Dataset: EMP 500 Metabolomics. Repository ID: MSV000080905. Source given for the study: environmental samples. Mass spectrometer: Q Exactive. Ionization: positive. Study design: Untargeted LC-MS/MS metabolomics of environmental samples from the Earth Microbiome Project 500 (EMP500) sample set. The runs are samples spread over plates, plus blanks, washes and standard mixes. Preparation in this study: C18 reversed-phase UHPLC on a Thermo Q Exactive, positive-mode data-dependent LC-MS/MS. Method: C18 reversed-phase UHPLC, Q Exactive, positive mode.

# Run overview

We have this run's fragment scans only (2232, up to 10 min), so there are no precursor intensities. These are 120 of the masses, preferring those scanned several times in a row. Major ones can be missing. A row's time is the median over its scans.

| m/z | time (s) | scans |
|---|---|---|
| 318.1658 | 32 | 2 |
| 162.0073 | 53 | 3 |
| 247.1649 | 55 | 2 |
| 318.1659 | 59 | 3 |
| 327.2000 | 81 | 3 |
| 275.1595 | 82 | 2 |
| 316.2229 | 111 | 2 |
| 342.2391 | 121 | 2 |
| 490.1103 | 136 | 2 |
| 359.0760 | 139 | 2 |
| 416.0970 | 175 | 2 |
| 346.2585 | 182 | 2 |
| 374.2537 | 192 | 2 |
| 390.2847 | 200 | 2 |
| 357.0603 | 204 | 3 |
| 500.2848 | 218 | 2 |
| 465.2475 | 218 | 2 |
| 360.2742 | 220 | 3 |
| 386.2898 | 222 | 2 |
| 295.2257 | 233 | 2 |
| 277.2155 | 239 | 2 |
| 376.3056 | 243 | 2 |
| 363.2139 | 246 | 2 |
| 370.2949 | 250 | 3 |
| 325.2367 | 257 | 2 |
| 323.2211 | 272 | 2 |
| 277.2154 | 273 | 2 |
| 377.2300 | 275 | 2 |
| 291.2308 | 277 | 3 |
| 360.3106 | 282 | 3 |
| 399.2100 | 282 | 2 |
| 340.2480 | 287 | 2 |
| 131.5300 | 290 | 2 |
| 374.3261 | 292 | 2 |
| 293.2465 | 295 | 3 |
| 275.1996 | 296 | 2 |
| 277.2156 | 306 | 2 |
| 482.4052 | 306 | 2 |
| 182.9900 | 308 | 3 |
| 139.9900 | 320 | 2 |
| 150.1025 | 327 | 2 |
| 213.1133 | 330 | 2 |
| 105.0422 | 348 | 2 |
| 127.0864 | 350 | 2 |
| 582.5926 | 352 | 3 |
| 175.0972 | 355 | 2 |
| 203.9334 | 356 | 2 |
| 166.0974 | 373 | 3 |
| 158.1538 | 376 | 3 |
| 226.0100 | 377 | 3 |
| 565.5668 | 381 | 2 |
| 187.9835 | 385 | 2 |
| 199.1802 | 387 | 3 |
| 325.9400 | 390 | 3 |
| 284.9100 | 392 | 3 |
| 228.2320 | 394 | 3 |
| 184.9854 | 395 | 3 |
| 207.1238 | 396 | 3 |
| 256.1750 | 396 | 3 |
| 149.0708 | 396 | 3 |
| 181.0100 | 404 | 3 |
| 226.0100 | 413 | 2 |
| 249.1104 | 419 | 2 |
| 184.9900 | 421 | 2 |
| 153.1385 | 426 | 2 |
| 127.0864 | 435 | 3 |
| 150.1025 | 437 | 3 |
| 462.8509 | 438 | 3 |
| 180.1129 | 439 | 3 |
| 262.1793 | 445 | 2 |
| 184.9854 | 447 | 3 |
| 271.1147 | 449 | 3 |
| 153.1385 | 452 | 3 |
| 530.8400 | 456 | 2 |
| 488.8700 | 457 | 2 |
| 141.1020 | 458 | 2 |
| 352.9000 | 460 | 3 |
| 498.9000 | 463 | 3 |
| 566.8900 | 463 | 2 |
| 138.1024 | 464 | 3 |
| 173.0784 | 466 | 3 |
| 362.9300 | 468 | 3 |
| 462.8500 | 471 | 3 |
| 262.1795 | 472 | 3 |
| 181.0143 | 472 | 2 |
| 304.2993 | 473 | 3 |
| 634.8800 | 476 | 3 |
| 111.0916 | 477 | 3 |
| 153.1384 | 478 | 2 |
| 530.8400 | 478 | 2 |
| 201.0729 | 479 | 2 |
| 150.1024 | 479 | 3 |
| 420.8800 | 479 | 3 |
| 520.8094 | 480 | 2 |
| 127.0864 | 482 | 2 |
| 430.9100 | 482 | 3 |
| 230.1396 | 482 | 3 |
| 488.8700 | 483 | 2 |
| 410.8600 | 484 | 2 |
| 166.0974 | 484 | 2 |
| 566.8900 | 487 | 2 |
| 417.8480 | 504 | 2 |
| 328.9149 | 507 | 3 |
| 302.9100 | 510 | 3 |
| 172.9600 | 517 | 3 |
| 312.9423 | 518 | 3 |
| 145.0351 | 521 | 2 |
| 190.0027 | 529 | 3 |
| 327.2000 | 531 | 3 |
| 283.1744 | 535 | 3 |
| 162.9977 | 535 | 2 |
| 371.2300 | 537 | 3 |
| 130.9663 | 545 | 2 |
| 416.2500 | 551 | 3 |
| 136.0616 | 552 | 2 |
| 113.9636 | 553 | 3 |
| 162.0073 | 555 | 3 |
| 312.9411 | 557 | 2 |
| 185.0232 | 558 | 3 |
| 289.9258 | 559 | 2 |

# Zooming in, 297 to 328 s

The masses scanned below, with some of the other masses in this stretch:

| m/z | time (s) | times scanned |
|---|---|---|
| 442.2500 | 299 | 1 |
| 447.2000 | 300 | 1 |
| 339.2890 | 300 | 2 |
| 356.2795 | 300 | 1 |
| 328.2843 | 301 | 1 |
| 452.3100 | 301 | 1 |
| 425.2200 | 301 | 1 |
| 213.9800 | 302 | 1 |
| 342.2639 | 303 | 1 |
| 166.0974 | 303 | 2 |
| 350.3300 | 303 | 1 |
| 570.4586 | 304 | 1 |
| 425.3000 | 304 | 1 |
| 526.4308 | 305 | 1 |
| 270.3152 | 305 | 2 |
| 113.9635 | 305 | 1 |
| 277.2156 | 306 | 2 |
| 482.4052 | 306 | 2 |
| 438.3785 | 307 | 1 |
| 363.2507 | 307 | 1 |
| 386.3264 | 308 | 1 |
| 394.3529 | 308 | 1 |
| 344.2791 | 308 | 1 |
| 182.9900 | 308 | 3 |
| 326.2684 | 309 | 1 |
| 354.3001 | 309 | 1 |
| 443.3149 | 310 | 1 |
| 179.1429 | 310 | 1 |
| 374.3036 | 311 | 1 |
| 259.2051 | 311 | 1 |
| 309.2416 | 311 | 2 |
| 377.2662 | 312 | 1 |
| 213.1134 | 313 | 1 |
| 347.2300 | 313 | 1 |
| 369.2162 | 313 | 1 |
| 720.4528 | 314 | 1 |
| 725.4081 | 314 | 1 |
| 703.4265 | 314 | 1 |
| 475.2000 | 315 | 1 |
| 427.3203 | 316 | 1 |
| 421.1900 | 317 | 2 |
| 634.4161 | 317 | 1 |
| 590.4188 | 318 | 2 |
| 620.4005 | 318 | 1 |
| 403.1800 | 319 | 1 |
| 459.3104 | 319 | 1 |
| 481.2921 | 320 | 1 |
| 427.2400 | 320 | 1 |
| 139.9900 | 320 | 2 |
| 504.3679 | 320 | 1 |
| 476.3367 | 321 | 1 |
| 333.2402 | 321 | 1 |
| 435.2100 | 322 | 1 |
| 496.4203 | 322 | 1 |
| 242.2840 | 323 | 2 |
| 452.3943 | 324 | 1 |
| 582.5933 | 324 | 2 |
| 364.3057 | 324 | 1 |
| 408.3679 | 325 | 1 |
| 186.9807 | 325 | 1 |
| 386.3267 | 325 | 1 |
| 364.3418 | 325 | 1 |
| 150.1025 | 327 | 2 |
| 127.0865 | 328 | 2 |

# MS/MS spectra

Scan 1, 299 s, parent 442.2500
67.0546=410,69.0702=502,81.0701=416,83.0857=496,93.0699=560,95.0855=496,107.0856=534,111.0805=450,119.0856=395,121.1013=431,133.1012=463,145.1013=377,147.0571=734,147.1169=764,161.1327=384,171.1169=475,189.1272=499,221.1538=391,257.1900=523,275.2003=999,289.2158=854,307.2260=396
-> By mass alone: 171.1169 C13H15+, 161.1327 C12H17+, 147.1169 C11H15+, 145.1013 C11H13+, 133.1012 C10H13+, 121.1013 C9H13+, 119.0856 C9H11+, 107.0856 C8H11+, 95.0855 C7H11+, 93.0699 C7H9+, 83.0857 C6H11+, 81.0701 C6H9+, 69.0702 C5H9+, 67.0546 C5H7+. Formula candidates: C27H37ClNO2+, score 0.11.

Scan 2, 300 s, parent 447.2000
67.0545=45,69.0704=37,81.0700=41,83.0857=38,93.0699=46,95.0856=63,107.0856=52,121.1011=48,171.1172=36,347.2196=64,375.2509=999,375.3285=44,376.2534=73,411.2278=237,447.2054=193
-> By mass alone: 107.0856 C8H11+, 95.0856 C7H11+.

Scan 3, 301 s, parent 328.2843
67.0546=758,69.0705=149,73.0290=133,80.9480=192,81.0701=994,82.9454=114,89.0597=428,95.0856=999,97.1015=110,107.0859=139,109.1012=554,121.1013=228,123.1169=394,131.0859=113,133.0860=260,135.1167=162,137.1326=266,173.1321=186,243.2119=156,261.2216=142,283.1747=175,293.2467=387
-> Ion C19H38NO3+, likely [M+NH4]+ of C19H34O3; structure open. Estimated probability 0.81.
Peak assignments: 67.0546 = C5H7+; 69.0705 = C5H9+; 73.0290 = C3H5O2+; 81.0701 = C6H9+; 95.0856 = C7H11+; 97.1015 = C7H13+; 107.0859 = C8H11+; 109.1012 = C8H13+; 121.1013 = C9H13+; 123.1169 = C9H15+; 131.0859 = C10H11+; 135.1167 = C10H15+; 137.1326 = C10H17+; 173.1321 = C13H17+; 243.2119 = C18H27+; 261.2216 = C18H29O+; 293.2467 = C19H33O2+ (loss of H2O + NH3)

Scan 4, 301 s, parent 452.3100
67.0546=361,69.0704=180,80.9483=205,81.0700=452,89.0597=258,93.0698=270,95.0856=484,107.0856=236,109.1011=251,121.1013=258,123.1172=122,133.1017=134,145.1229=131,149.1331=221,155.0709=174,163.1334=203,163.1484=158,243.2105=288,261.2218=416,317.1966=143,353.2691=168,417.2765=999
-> By mass alone: 163.1484 C12H19+, 163.1334 C8H19O3+, 155.0709 C8H11O3+, 149.1331 C11H17+, 145.1229 C8H17O2+, 133.1017 C10H13+, 123.1172 C9H15+, 121.1013 C9H13+, 109.1011 C8H13+, 107.0856 C8H11+, 95.0856 C7H11+, 93.0698 C7H9+, 89.0597 C4H9O2+, 81.0700 C6H9+, 69.0704 C5H9+, 67.0546 C5H7+. Possible markers: 89.0597 (polyethylene glycol unit). Formula candidates: C24H42N3O5+, score 0.16.

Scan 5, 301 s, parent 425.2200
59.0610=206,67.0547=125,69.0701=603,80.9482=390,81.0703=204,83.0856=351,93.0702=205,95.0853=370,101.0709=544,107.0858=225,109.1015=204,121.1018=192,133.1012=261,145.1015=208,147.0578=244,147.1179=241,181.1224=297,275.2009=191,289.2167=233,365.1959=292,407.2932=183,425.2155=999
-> By mass alone: 147.1179 C11H15+, 145.1015 C11H13+, 133.1012 C10H13+, 121.1018 C9H13+, 109.1015 C8H13+, 107.0858 C8H11+, 101.0709 C4H9N2O+, 95.0853 C7H11+, 93.0702 C7H9+, 83.0856 C6H11+, 81.0703 C6H9+, 69.0701 C5H9+, 67.0547 C5H7+, 59.0610 C2H7N2+.

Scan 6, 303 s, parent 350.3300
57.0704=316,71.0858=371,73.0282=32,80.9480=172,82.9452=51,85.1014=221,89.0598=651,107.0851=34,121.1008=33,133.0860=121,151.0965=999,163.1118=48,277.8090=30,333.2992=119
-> By mass alone: 89.0598 C4H9O2+, 85.1014 C6H13+, 71.0858 C5H11+, 57.0704 C4H9+. Possible markers: 89.0598 (polyethylene glycol unit).

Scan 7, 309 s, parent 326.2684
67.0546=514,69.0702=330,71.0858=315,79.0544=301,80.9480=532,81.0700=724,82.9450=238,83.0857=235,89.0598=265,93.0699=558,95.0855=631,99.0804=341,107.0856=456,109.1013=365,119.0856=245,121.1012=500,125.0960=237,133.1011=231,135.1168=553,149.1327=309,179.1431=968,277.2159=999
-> Ion C19H36NO3+, likely [M+NH4]+ of C19H32O3; structure open. Estimated probability 0.75.
Peak assignments: 67.0546 = C5H7+; 69.0702 = C5H9+; 71.0858 = C5H11+; 79.0544 = C6H7+; 81.0700 = C6H9+; 83.0857 = C6H11+; 93.0699 = C7H9+; 95.0855 = C7H11+; 99.0804 = C6H11O+; 107.0856 = C8H11+; 109.1013 = C8H13+; 119.0856 = C9H11+; 121.1012 = C9H13+; 125.0960 = C8H13O+; 133.1011 = C10H13+; 135.1168 = C10H15+; 149.1327 = C11H17+; 179.1431 = C12H19O+; 277.2159 = C18H29O2+

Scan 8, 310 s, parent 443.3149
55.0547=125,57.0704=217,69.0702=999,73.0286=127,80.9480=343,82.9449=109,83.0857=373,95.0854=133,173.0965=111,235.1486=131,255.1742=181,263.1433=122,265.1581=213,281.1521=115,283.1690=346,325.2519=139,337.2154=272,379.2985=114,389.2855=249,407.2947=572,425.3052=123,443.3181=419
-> Ion C28H43O4+, likely [M+H]+ of C28H42O4; structure open. Estimated probability 0.72. Likely class: Steroids and steroid derivatives.
Chance of each structure for C28H42O4 [M+H]+: 29% CC(C)C(C)C=CC(C)C1CC(=O)C2=C3C(O)C4OC45CC(O)CCC5(C)C3CCC21C; 18% CC(C)C(C)C=CC(C)C1CC2OC23C2=CC(=O)C4(O)CC(O)CCC4(C)C2CCC13C; 5% ergosta-4,7,22-trien-3beta,9alpha,14beta-trihydroxyl-6-one, CC(C)C(C)C=CC(C)C1CCC2(O)C3=CC(=O)C4=CC(O)CCC4(C)C3(O)CCC12C; 48% not listed
Peak assignments: 55.0547 = C4H7+; 57.0704 = C4H9+; 69.0702 = C5H9+; 73.0286 = C3H5O2+; 83.0857 = C6H11+; 95.0854 = C7H11+; 173.0965 = C12H13O+; 235.1486 = C18H19+; 255.1742 = C18H23O+; 283.1690 = C19H23O2+; 325.2519 = C23H33O+; 379.2985 = C27H39O+ (loss of CH2O2 + H2O); 389.2855 = C28H37O+ (loss of 3 H2O); 407.2947 = C28H39O2+ (loss of 2 H2O); 425.3052 = C28H41O3+ (loss of H2O); 443.3181 = C28H43O4+ precursor

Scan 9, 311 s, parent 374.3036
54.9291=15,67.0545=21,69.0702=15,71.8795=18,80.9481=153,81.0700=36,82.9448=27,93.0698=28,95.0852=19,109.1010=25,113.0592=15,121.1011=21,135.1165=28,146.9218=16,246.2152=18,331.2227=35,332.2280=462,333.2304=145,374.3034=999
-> Best ion formula, uncertain: C24H40NO2+. This scan alone may not settle the call.

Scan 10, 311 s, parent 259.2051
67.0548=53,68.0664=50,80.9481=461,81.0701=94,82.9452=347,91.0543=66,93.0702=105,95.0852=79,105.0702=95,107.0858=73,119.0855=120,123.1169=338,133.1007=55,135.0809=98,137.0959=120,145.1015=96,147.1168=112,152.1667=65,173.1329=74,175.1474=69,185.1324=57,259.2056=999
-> Best ion formula, uncertain: C18H27O+. Estimated probability 0.79.
Chance of each structure: 12% 6,14-dimethyl-10-methylidenepentadeca-5,13-dien-7-yn-2-one, C=C(CC#CC(C)=CCCC(C)=O)CCC=C(C)C as [M+H]+; 5% 6,10,14-trimethylpentadeca-5,7,9,11,13-pentaen-2-one, CC(=O)CCC=C(C)C=CC=C(C)C=CC=C(C)C as [M+H]+; 3% Bolandiol, CC12CCC3C4CCC(O)C=C4CCC3C1CCC2O as [M+H-H2O]+; 80% not listed
Peak assignments: 67.0548 = C5H7+; 81.0701 = C6H9+; 91.0543 = C7H7+; 93.0702 = C7H9+; 95.0852 = C7H11+; 105.0702 = C8H9+; 107.0858 = C8H11+; 119.0855 = C9H11+; 123.1169 = C9H15+; 133.1007 = C10H13+; 135.0809 = C9H11O+; 137.0959 = C9H13O+; 145.1015 = C11H13+; 147.1168 = C11H15+; 173.1329 = C13H17+ (loss of C5H10O); 175.1474 = C13H19+ (loss of C5H8O); 185.1324 = C14H17+ (loss of C4H10O); 259.2056 = C18H27O+ precursor

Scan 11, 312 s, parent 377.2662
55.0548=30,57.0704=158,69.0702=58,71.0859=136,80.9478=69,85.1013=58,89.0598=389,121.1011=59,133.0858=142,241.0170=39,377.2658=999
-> Best ion formula, uncertain: C21H38NaO4+. This ion alone may not settle the call. Estimated probability 0.64.
Peak assignments: 55.0548 = C4H7+; 57.0704 = C4H9+; 69.0702 = C5H9+; 71.0859 = C5H11+; 85.1013 = C6H13+; 121.1011 = C9H13+; 377.2658 = C21H38NaO4+ precursor

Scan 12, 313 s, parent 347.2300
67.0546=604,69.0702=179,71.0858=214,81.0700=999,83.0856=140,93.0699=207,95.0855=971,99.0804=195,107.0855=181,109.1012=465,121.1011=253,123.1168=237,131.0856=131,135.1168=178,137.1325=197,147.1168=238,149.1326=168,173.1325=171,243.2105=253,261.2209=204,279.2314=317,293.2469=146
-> By mass alone: 149.1326 C11H17+, 147.1168 C11H15+, 137.1325 C10H17+, 135.1168 C10H15+, 131.0856 C10H11+, 123.1168 C9H15+, 121.1011 C9H13+, 109.1012 C8H13+, 107.0855 C8H11+, 95.0855 C7H11+, 93.0699 C7H9+, 83.0856 C6H11+, 81.0700 C6H9+, 71.0858 C5H11+, 69.0702 C5H9+, 67.0546 C5H7+. Formula candidates: C20H31N2O3+, score 0.14.

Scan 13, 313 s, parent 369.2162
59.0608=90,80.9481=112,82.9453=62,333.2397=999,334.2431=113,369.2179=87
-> Ion C19H35ClNaO3+, likely [M+Na]+ of C19H35ClO3; structure open. Estimated probability 0.89.
Peak assignments: 333.2397 = C19H34NaO3+ (loss of HCl); 369.2179 = C19H35ClNaO3+ precursor

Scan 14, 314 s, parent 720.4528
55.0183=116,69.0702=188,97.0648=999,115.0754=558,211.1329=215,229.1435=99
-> Ion C36H66NO13+, likely [M+NH4]+ of C36H62O13; structure open. Estimated probability 0.90.
Peak assignments: 55.0183 = C3H3O+; 69.0702 = C5H9+; 97.0648 = C6H9O+; 115.0754 = C6H11O2+; 211.1329 = C12H19O3+; 229.1435 = C12H21O4+

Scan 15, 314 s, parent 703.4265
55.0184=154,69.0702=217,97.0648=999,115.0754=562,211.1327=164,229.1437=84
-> Appears at about the same time as scan 14, and the two masses fit one molecule, C36H62O13, as [M+NH4]+ there and [M+H]+ here. That would make the ion C36H63O13+.
Peak assignments: 55.0184 = C3H3O+; 69.0702 = C5H9+; 97.0648 = C6H9O+; 115.0754 = C6H11O2+; 211.1327 = C12H19O3+; 229.1437 = C12H21O4+

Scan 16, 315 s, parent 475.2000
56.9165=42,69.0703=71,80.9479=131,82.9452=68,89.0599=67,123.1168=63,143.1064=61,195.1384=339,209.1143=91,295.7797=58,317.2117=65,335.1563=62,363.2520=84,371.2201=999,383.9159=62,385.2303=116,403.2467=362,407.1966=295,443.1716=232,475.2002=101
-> By mass alone: 123.1168 C9H15+, 89.0599 C4H9O2+, 69.0703 C5H9+.

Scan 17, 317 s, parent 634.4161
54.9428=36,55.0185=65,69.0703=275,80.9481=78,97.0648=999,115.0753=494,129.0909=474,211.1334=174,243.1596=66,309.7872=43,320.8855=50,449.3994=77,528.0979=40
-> By mass alone: 69.0703 C5H9+, 55.0185 C3H3O+. Formula candidates: C32H60NO11+, score 0.22.

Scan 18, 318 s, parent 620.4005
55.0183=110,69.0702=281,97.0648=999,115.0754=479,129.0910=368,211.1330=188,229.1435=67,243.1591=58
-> By mass alone: 69.0702 C5H9+, 55.0183 C3H3O+. Formula candidates: C31H58NO11+, score 0.14.

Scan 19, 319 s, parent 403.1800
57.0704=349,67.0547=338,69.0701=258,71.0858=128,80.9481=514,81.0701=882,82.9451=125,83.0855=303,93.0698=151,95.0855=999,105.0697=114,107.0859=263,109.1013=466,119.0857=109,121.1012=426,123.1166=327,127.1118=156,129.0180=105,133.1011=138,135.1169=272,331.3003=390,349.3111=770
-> By mass alone: 135.1169 C10H15+, 133.1011 C10H13+, 123.1166 C9H15+, 121.1012 C9H13+, 119.0857 C9H11+, 109.1013 C8H13+, 107.0859 C8H11+, 105.0697 C8H9+, 95.0855 C7H11+, 93.0698 C7H9+, 83.0855 C6H11+, 81.0701 C6H9+, 71.0858 C5H11+, 69.0701 C5H9+, 67.0547 C5H7+, 57.0704 C4H9+.

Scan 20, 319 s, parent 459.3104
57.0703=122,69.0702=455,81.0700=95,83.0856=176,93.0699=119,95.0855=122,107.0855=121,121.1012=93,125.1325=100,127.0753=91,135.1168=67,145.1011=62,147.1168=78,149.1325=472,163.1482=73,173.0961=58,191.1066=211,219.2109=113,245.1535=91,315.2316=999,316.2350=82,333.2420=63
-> Tentatively Chaxine B, CC(C)C(C)C=CC(C)C1CCC2C(=CC(=O)OC3(C)CCC(O)CC3=O)C(=O)CCC21C or a related isomer (C28H42O5, [M+H]+). Estimated probability 0.51.
Chance of each structure for C28H42O5 [M+H]+: 41% Chaxine B, CC(C)C(C)C=CC(C)C1CCC2C(=CC(=O)OC3(C)CCC(O)CC3=O)C(=O)CCC21C; 16% CC(C)C(C)C=CC(C)C1CCC2C(=CC(=O)OC3CCC(C)(O)C(=O)C3)C(=O)CCC21C; 43% not listed
Peak assignments: 57.0703 = C4H9+; 69.0702 = C5H9+; 81.0700 = C6H9+; 83.0856 = C6H11+; 93.0699 = C7H9+; 95.0855 = C7H11+; 107.0855 = C8H11+; 121.1012 = C9H13+; 125.1325 = C9H17+; 127.0753 = C7H11O2+; 135.1168 = C10H15+; 145.1011 = C11H13+; 147.1168 = C11H15+; 149.1325 = C11H17+; 163.1482 = C12H19+; 173.0961 = C12H13O+; 191.1066 = C12H15O2+; 219.2109 = C16H27+; 245.1535 = C16H21O2+; 315.2316 = C21H31O2+; 333.2420 = C21H33O3+

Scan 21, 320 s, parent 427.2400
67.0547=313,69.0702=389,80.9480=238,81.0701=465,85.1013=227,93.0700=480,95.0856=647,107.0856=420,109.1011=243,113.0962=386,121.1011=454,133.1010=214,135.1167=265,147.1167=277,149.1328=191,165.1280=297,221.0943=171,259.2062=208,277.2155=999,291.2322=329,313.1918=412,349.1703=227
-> By mass alone: 165.1280 C11H17O+, 149.1328 C11H17+, 147.1167 C11H15+, 135.1167 C10H15+, 133.1010 C10H13+, 121.1011 C9H13+, 109.1011 C8H13+, 107.0856 C8H11+, 95.0856 C7H11+, 93.0700 C7H9+, 85.1013 C6H13+, 81.0701 C6H9+, 69.0702 C5H9+, 67.0547 C5H7+.

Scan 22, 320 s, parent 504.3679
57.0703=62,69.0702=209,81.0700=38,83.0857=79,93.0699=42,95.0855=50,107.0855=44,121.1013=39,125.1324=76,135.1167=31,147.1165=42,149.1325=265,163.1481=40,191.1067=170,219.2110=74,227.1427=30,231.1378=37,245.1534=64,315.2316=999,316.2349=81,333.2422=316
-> Ion C30H50NO5+, likely [M+NH4]+ of C30H46O5; structure open. Estimated probability 0.89.
Peak assignments: 57.0703 = C4H9+; 69.0702 = C5H9+; 83.0857 = C6H11+; 93.0699 = C7H9+; 95.0855 = C7H11+; 107.0855 = C8H11+; 125.1324 = C9H17+; 147.1165 = C11H15+; 149.1325 = C11H17+; 191.1067 = C12H15O2+; 219.2110 = C16H27+; 245.1534 = C16H21O2+; 315.2316 = C21H31O2+; 333.2422 = C21H33O3+

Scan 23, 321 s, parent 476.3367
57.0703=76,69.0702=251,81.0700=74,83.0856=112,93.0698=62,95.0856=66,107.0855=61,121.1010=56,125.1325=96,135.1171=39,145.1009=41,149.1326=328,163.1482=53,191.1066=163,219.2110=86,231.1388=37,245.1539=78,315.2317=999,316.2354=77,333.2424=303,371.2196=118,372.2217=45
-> Appears at about the same time as scan 20, and the two masses fit one molecule, C28H42O5, as [M+H]+ there and [M+NH4]+ here. Tentatively Chaxine B, CC(C)C(C)C=CC(C)C1CCC2C(=CC(=O)OC3(C)CCC(O)CC3=O)C(=O)CCC21C or a related isomer (C28H42O5, [M+NH4]+). Estimated probability 0.52. Likely class: Prenol lipids.
Chance of each structure for C28H42O5 [M+NH4]+: 41% Chaxine B, CC(C)C(C)C=CC(C)C1CCC2C(=CC(=O)OC3(C)CCC(O)CC3=O)C(=O)CCC21C; 6% CC(C)C(C)C=CC(C)C1CCC2C(=CC(=O)OC3CCC(C)(O)C(=O)C3)C(=O)CCC21C; 53% not listed
Peak assignments: 57.0703 = C4H9+; 69.0702 = C5H9+; 81.0700 = C6H9+; 83.0856 = C6H11+; 93.0698 = C7H9+; 95.0856 = C7H11+; 107.0855 = C8H11+; 121.1010 = C9H13+; 125.1325 = C9H17+; 145.1009 = C11H13+; 149.1326 = C11H17+; 163.1482 = C12H19+; 191.1066 = C12H15O2+; 219.2110 = C16H27+; 245.1539 = C16H21O2+; 315.2317 = C21H31O2+; 333.2424 = C21H33O3+

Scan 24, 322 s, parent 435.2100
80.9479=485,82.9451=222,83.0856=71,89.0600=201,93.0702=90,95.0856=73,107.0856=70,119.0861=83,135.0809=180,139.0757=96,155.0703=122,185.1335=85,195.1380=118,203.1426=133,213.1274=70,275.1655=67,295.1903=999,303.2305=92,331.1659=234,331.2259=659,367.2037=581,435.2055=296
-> By mass alone: 135.0809 C9H11O+, 119.0861 C9H11+, 107.0856 C8H11+, 95.0856 C7H11+, 93.0702 C7H9+, 89.0600 C4H9O2+, 83.0856 C6H11+. Possible markers: 89.0600 (polyethylene glycol unit).

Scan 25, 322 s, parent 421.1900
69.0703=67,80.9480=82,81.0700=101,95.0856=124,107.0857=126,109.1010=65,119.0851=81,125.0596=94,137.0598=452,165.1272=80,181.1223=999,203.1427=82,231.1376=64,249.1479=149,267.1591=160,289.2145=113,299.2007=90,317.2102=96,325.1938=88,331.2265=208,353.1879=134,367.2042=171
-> By mass alone: 119.0851 C9H11+, 109.1010 C8H13+, 107.0857 C8H11+, 95.0856 C7H11+, 81.0700 C6H9+, 69.0703 C5H9+. Formula candidates: C20H29N4O4S+, score 0.10.

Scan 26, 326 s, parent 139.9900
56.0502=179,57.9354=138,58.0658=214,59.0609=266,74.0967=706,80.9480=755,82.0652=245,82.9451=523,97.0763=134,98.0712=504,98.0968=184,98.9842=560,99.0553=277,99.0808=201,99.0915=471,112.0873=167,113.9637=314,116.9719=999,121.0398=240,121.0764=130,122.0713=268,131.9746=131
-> No annotation.

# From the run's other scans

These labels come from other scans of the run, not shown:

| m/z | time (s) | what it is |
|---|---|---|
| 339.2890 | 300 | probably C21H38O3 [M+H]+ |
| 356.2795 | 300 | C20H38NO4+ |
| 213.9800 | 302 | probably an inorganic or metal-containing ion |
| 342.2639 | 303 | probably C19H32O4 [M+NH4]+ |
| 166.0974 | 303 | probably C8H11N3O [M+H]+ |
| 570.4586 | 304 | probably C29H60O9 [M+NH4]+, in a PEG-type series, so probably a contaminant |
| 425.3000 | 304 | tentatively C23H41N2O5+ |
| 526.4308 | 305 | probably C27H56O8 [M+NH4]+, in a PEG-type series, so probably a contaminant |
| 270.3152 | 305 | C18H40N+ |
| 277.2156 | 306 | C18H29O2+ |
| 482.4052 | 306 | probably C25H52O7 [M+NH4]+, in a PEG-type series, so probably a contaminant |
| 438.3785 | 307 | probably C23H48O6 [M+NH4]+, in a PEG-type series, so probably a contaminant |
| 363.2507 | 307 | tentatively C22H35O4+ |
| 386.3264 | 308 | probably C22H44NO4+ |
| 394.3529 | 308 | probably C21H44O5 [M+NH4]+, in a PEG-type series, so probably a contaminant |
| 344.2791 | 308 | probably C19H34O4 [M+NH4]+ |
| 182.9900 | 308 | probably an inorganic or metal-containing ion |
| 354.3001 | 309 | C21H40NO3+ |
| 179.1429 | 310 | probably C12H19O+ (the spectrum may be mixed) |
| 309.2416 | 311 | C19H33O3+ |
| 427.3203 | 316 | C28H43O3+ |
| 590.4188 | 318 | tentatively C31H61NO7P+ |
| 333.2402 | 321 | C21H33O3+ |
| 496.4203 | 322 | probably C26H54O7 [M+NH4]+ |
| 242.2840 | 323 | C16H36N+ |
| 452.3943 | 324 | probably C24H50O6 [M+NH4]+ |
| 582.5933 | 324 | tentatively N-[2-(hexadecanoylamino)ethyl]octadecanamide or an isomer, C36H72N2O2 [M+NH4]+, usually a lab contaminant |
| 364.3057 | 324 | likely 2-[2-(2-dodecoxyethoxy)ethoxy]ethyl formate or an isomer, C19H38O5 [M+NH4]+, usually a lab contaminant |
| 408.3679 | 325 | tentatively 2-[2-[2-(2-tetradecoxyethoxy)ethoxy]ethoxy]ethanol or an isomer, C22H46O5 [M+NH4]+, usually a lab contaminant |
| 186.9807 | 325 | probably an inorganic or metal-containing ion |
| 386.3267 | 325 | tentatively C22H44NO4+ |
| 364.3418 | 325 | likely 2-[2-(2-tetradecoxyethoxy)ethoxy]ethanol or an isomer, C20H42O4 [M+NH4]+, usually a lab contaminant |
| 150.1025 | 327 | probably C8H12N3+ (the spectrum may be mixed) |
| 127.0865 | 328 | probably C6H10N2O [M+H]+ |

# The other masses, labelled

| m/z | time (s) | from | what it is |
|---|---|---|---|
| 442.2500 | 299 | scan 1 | no label |
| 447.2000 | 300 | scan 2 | no label |
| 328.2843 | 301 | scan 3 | probably C19H34O3 [M+NH4]+ |
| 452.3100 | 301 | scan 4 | no label |
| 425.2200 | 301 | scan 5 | no label |
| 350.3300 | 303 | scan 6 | no label |
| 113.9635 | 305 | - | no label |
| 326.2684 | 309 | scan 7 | probably C19H32O3 [M+NH4]+ |
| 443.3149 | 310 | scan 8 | probably C28H42O4 [M+H]+ |
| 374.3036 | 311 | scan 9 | tentatively C24H40NO2+ |
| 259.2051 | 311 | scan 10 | tentatively C18H27O+ |
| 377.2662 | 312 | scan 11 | tentatively C21H38NaO4+ |
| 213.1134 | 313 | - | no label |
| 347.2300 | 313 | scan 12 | no label |
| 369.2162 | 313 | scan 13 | probably C19H35ClO3 [M+Na]+ |
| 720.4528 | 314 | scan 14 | probably C36H62O13 [M+NH4]+ |
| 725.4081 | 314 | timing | probably [M+Na]+ of the molecule that gives 720.4528 (C36H62O13) |
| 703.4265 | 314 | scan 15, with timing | probably [M+H]+ of the molecule that gives 720.4528 (C36H62O13) |
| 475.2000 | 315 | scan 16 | no label |
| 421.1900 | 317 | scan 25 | no label |
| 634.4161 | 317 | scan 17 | no label |
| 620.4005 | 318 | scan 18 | no label |
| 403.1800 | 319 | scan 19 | no label |
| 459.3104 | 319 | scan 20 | tentatively Chaxine B or an isomer, C28H42O5 [M+H]+ |
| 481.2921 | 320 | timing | probably [M+Na]+ of the molecule that gives 459.3104 (tentatively Chaxine B or an isomer) |
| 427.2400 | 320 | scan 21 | no label |
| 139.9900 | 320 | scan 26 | no label |
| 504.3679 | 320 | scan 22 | probably C30H46O5 [M+NH4]+ |
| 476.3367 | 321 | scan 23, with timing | probably [M+NH4]+ of the molecule that gives 459.3104 (tentatively Chaxine B or an isomer) |
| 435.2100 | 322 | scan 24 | no label |

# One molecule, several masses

- At 314 s, 3 masses probably come from one molecule, C36H62O13: 720.4528 [M+NH4]+, 703.4265 [M+H]+ and 725.4081 [M+Na]+.
- At 319 s, 3 masses probably come from one molecule, tentatively Chaxine B or an isomer (C28H42O5): 459.3104 [M+H]+, 481.2921 [M+Na]+ and 476.3367 [M+NH4]+.